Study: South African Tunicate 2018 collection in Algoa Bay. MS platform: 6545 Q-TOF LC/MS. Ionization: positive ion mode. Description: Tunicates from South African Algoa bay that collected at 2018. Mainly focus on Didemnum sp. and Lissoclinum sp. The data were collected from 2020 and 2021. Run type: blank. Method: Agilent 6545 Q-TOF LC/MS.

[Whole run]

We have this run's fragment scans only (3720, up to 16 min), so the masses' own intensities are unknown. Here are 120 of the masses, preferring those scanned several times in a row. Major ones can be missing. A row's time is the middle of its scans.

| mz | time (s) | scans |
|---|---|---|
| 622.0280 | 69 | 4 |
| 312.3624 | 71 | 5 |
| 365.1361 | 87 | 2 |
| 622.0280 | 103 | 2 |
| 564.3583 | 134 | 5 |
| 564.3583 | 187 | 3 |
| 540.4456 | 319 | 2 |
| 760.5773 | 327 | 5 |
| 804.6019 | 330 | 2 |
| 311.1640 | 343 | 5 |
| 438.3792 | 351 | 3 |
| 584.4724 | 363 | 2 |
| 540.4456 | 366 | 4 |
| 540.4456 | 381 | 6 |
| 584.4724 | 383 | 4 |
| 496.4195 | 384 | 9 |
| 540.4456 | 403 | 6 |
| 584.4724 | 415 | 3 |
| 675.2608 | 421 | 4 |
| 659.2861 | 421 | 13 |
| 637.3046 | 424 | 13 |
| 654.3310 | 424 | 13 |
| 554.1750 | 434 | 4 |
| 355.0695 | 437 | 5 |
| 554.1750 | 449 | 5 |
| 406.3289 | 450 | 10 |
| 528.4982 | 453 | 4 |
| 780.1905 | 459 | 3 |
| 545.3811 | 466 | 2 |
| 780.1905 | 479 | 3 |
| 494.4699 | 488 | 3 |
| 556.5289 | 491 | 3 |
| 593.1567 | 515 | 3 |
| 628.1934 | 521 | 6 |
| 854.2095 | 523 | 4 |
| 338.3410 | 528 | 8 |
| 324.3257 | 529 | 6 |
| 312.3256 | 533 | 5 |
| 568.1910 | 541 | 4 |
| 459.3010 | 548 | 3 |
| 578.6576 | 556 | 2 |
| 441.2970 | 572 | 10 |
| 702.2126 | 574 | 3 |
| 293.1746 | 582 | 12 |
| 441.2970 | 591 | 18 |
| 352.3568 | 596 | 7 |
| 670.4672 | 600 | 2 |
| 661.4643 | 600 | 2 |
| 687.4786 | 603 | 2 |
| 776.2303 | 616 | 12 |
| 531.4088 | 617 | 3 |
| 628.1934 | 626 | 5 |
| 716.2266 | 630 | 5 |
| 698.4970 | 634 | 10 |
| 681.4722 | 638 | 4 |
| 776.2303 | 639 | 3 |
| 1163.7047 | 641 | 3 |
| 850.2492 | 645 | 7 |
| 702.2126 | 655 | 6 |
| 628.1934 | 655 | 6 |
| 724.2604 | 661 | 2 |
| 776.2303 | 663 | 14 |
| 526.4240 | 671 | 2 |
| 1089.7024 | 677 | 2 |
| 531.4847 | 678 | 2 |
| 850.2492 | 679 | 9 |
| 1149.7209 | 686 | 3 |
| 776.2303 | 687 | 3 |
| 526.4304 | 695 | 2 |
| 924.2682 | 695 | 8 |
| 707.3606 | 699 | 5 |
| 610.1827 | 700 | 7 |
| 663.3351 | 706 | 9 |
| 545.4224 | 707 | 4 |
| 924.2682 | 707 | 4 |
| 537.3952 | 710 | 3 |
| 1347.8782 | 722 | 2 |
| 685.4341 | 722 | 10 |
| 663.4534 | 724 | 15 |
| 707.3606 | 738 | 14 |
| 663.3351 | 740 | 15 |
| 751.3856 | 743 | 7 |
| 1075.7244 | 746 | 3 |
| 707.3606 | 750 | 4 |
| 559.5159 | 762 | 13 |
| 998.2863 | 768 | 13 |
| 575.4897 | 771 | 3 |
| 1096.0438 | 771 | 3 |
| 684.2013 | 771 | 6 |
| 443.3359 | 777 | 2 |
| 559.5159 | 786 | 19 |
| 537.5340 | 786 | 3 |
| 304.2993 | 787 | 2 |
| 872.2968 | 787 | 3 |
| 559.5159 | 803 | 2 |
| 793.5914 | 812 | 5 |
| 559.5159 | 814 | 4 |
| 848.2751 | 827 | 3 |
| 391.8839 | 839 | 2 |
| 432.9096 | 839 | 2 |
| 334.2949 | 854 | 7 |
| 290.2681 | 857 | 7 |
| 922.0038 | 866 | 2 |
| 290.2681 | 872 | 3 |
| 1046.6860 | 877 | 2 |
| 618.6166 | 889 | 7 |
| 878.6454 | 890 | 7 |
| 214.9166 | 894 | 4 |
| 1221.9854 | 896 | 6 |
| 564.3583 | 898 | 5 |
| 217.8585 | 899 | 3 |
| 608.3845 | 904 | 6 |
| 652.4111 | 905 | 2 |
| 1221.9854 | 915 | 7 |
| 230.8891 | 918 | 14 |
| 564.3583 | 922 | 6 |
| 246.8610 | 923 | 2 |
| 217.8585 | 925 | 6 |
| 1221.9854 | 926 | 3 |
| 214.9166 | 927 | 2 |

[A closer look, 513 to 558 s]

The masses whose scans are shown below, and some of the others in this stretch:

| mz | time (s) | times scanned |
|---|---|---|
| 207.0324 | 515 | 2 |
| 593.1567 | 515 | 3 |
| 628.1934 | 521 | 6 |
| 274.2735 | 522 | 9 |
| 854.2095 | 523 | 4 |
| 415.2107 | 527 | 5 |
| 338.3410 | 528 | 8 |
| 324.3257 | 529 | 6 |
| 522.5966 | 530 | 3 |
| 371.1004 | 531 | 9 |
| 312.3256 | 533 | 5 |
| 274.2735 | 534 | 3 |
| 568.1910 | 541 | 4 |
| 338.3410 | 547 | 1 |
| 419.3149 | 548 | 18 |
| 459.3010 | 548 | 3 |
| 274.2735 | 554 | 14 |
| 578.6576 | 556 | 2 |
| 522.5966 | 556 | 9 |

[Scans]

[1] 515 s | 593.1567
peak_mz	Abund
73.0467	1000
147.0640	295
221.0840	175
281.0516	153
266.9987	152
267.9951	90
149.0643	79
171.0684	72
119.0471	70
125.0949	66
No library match. Formula: undetermined.

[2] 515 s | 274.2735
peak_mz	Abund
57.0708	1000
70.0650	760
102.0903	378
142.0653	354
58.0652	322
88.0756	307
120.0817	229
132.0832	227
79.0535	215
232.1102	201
The ion is C16H36NO2+.
Assigned peaks:
- 57.0708 = C4H9+
- 79.0535 = C6H7+

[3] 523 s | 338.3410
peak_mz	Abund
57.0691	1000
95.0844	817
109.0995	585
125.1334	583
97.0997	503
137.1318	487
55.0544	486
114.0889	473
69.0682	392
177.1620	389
A weak lead: FA 22:1 amide, C22H43NO, [M+H]+.

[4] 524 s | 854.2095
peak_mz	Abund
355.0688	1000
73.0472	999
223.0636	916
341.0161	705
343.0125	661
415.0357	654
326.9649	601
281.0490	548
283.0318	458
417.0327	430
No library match. Formula: undetermined.

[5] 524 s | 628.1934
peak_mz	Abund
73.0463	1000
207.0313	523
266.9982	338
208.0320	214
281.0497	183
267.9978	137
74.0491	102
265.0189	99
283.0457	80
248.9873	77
Reads as siloxane background ion.

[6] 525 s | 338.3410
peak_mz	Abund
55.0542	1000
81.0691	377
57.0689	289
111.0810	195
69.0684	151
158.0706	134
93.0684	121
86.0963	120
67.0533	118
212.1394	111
The ion is C22H44NO+. A better scan would help confirm this.
Assigned peaks:
- 55.0542 = C4H7+
- 57.0689 = C4H9+
- 67.0533 = C5H7+
- 81.0691 = C6H9+
- 86.0963 = C5H12N+
- 111.0810 = C7H11O+

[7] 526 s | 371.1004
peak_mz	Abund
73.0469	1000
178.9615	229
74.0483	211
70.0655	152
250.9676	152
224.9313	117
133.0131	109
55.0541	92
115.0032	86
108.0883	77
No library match. Formula: undetermined. Small ions: 115.0032 C4H3O4+, 70.0655 C4H8N+, 55.0541 C4H7+. Commonly read as 70.0655 (proline immonium), though other structures fit.

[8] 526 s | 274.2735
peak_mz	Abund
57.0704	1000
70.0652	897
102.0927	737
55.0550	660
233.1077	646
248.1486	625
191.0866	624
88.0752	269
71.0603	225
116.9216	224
Tentatively Lauryldiethanolamine, CCCCCCCCCCCCN(CCO)CCO or a related isomer (C16H35NO2, [M+H]+).

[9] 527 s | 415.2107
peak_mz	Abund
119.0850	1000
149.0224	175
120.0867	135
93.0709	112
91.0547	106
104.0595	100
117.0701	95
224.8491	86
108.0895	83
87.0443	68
Tentative composition C24H31O6+.
Assigned peaks:
- 87.0443 = C4H7O2+
- 91.0547 = C7H7+
- 117.0701 = C9H9+
- 119.0850 = C9H11+
- 149.0224 = C8H5O3+

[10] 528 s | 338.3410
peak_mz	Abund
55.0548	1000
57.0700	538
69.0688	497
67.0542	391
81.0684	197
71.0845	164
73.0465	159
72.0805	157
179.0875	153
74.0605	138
A weak lead: FA 22:1 amide, C22H43NO, [M+H]+.
Assigned peaks:
- 55.0548 = C4H7+
- 57.0700 = C4H9+
- 67.0542 = C5H7+
- 69.0688 = C5H9+
- 71.0845 = C5H11+
- 72.0805 = C4H10N+
- 74.0605 = C3H8NO+

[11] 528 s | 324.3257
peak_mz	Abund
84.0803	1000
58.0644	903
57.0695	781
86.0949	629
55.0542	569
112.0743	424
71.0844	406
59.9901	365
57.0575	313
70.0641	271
Tentative composition C21H42NO+. A better scan would help confirm this.
Ranked candidates for C21H41NO [M+H]+:
- 1-piperidin-1-ylhexadecan-1-one, CCCCCCCCCCCCCCCC(=O)N1CCCCC1: 24%
- not listed: 76%
Assigned peaks:
- 55.0542 = C4H7+
- 57.0695 = C4H9+
- 58.0644 = C3H8N+
- 70.0641 = C4H8N+
- 84.0803 = C5H10N+

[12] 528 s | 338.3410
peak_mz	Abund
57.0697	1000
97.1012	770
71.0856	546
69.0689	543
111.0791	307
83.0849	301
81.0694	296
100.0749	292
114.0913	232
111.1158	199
Likely the lipid FA 22:1 amide (C22H43NO, [M+H]+).
Assigned peaks:
- 57.0697 = C4H9+
- 69.0689 = C5H9+
- 71.0856 = C5H11+
- 81.0694 = C6H9+
- 83.0849 = C6H11+
- 97.1012 = C7H13+
- 100.0749 = C5H10NO+
- 111.1158 = C8H15+
- 114.0913 = C6H12NO+

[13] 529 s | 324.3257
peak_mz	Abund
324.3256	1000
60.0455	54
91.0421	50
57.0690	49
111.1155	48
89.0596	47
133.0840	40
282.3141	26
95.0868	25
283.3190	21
Tentative composition C21H42NO+. A better scan would help confirm this.

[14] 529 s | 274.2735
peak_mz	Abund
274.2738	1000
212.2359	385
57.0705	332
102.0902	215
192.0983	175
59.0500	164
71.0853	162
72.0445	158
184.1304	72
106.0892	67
C16H36NO2+; most likely C16H35NO2 as [M+H]+. No structure assigned.

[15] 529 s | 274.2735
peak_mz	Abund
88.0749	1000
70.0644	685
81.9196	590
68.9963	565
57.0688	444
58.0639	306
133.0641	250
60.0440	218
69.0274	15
C16H36NO2+; most likely C16H35NO2 as [M+H]+. No structure assigned.

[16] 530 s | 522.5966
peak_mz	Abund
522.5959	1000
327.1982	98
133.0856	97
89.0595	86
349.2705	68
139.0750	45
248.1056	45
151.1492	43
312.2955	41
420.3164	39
Tentative composition C36H76N+. A better scan would help confirm this.

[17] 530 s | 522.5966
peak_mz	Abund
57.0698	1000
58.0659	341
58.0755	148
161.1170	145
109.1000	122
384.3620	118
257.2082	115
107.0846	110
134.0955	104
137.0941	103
Tentatively N,N-Didodecyl-1-dodecanamine, CCCCCCCCCCCCN(CCCCCCCCCCCC)CCCCCCCCCCCC or a related isomer (C36H75N, [M+H]+). Class: Organonitrogen compounds.
Assigned peaks:
- 57.0698 = C4H9+
- 58.0659 = C3H8N+

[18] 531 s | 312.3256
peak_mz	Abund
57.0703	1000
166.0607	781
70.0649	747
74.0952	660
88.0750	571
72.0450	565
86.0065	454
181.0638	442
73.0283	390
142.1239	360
Tentative composition C20H42NO+.

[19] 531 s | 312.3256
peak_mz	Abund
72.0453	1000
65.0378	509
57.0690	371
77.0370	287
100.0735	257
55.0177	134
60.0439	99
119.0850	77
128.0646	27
C20H42NO+; most likely C20H41NO as [M+H]+. No structure assigned. Class: Fatty Acyls.
Assigned peaks:
- 55.0177 = C3H3O+
- 57.0690 = C4H9+
- 60.0439 = C2H6NO+
- 65.0378 = C5H5+
- 72.0453 = C3H6NO+

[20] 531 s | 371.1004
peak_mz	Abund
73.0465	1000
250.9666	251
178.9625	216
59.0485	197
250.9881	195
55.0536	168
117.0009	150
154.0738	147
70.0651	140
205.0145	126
Reads as siloxane background ion.

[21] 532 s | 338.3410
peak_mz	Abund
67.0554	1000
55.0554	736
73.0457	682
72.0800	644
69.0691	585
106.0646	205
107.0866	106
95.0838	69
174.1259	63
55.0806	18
Tentative composition C22H44NO+.

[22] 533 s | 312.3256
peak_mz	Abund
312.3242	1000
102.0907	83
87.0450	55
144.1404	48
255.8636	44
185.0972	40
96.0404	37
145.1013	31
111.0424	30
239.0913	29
The ion is C20H42NO+. A better scan would help confirm this.

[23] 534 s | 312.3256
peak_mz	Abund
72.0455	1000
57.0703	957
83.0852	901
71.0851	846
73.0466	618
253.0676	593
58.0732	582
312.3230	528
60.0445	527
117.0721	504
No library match. Formula: undetermined. Small ions: 83.0852 C6H11+, 71.0851 C5H11+, 60.0445 C2H6NO+, 57.0703 C4H9+.

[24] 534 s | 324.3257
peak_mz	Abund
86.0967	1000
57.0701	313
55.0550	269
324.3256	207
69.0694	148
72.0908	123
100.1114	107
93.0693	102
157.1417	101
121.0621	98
Tentatively 1-piperidin-1-ylhexadecan-1-one, CCCCCCCCCCCCCCCC(=O)N1CCCCC1 or a related isomer (C21H41NO, [M+H]+). Class: Piperidines.
Assigned peaks:
- 55.0550 = C4H7+
- 57.0701 = C4H9+
- 69.0694 = C5H9+
- 86.0967 = C5H12N+
- 93.0693 = C7H9+
- 100.1114 = C6H14N+
- 324.3256 = precursor

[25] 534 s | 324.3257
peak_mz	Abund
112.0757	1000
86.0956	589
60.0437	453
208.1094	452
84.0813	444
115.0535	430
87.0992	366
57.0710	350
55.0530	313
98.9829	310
Tentative composition C21H42NO+.

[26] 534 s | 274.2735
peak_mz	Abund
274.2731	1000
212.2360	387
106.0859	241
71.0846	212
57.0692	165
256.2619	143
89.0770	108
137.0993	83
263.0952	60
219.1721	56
C16H36NO2+; most likely C16H35NO2 as [M+H]+. No structure assigned.
Ranked candidates:
- Lauryldiethanolamine, CCCCCCCCCCCCN(CCO)CCO as [M+H]+: 13%
- Methyl pentadecanoate, CCCCCCCCCCCCCCC(=O)OC as [M+NH4]+: 6%
- 2-[2-(dodecylamino)ethoxy]ethanol, CCCCCCCCCCCCNCCOCCO as [M+H]+: 4%
- not listed: 77%
Assigned peaks:
- 57.0692 = C4H9+
- 71.0846 = C5H11+
- 106.0859 = C4H12NO2+
- 212.2360 = C14H30N+ loss of C2H6O2
- 256.2619 = C16H34NO+ loss of H2O
- 274.2731 = precursor

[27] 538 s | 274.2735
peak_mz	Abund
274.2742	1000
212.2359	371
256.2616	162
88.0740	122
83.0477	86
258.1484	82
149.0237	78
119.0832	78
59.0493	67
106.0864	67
C16H36NO2+; most likely C16H35NO2 as [M+H]+. No structure assigned.

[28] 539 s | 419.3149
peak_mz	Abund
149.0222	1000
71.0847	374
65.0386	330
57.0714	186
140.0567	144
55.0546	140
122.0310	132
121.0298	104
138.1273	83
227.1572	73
C26H43O4+; most likely C26H42O4 as [M+H]+. No structure assigned. Class: Benzene and substituted derivatives. A better scan would help confirm this.
Ranked candidates for C26H42O4 [M+H]+:
- Diisononyl phthalate, CC(C)CCCCCCOC(=O)c1ccccc1C(=O)OCCCCCCC(C)C: 10%
- Maxacalcitol, C=C1C(=CC=C2CCCC3(C)C2CCC3C(C)OCCC(C)(C)O)CC(O)CC1O: 4%
- Octyl decyl phthalate, CCCCCCCCCCOC(=O)c1ccccc1C(=O)OCCCCCCCC: 3%
- not listed: 83%
Assigned peaks:
- 55.0546 = C4H7+
- 65.0386 = C5H5+
- 71.0847 = C5H11+
- 149.0222 = C8H5O3+

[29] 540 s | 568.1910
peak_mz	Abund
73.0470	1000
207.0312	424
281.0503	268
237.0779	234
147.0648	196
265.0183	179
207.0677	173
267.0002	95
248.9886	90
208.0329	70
Reads as siloxane background ion.

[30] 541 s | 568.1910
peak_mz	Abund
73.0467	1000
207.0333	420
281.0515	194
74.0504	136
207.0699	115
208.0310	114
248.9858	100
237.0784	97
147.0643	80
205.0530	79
Reads as siloxane background ion. A better scan would help confirm this.

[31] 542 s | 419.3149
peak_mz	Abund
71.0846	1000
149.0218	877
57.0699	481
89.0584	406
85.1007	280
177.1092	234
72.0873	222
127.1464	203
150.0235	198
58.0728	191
The ion is C26H43O4+. A better scan would help confirm this. Some main peaks are unassigned, so the spectrum may be mixed.

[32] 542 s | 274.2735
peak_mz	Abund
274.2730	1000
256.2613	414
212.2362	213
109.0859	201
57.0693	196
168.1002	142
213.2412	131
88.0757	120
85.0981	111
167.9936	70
The ion is C16H36NO2+.

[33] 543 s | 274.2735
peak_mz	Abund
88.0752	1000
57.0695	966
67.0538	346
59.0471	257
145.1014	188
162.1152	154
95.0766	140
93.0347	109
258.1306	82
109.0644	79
C16H36NO2+; most likely C16H35NO2 as [M+H]+. No structure assigned.
Ranked candidates:
- Lauryldiethanolamine, CCCCCCCCCCCCN(CCO)CCO as [M+H]+: 17%
- Palmitic acid, CCCCCCCCCCCCCCCC(=O)O as [M+NH4]+: 11%
- not listed: 72%
Assigned peaks:
- 57.0695 = C4H9+
- 67.0538 = C5H7+
- 88.0752 = C4H10NO+

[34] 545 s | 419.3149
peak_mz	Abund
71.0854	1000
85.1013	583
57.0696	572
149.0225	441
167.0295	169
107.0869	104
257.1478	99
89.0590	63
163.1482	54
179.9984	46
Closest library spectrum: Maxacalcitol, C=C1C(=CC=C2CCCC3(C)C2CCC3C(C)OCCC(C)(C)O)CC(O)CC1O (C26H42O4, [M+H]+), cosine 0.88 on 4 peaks; too weak to name it. Ranked ion formulas (unconfirmed): C26H43O4+ 0.76. If C26H43O4+: fragments: 163.1482 C12H19+, 149.0225 C8H5O3+, 85.1013 C6H13+, 71.0854 C5H11+, 57.0696 C4H9+.

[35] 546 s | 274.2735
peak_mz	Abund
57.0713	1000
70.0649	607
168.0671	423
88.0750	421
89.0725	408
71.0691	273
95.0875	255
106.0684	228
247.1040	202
The ion is C16H36NO2+.

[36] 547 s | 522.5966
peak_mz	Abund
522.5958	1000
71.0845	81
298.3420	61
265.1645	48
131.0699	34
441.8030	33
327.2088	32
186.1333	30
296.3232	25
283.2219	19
Tentative composition C36H76N+.

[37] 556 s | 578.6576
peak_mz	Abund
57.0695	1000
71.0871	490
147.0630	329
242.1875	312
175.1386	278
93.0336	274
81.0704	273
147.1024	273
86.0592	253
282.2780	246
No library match. Formula: undetermined. Small ions: 93.0336 C6H5O+, 86.0592 C4H8NO+, 81.0704 C6H9+, 57.0695 C4H9+.

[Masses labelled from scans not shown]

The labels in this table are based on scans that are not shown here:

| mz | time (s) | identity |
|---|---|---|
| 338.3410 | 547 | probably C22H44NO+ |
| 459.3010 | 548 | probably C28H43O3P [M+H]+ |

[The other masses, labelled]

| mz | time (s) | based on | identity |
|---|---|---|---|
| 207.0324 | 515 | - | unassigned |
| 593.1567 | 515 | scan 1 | unassigned |
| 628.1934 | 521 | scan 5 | probably a siloxane background ion |
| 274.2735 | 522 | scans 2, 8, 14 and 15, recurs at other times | tentatively Lauryldiethanolamine or an isomer, C16H35NO2 [M+H]+, usually a lab contaminant (perhaps background, or a peak's tail) |
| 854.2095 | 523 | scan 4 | unassigned |
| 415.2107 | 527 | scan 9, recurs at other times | tentatively C24H31O6+ (perhaps background, or a peak's tail) |
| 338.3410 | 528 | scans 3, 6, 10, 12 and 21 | likely FA 22:1 amide, C22H43NO [M+H]+, usually a lab contaminant |
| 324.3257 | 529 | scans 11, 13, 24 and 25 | tentatively 1-piperidin-1-ylhexadecan-1-one or an isomer, C21H41NO [M+H]+ |
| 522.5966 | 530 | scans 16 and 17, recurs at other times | tentatively N,N-Didodecyl-1-dodecanamine or an isomer, C36H75N [M+H]+, usually a lab contaminant (perhaps background, or a peak's tail) |
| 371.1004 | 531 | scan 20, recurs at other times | probably a siloxane background ion (perhaps background, or a peak's tail) |
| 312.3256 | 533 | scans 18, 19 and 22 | probably C20H41NO [M+H]+ |
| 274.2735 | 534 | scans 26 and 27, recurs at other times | probably C16H35NO2 [M+H]+ (perhaps background, or a peak's tail) |
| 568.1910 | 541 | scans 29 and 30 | probably a siloxane background ion |
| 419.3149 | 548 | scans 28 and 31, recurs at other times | probably C26H42O4 [M+H]+ (perhaps background, or a peak's tail) |
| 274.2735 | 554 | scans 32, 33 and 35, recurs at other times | probably C16H35NO2 [M+H]+ (perhaps background, or a peak's tail) |
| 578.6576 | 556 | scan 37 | unassigned |
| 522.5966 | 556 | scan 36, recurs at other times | tentatively C36H76N+ (perhaps background, or a peak's tail) |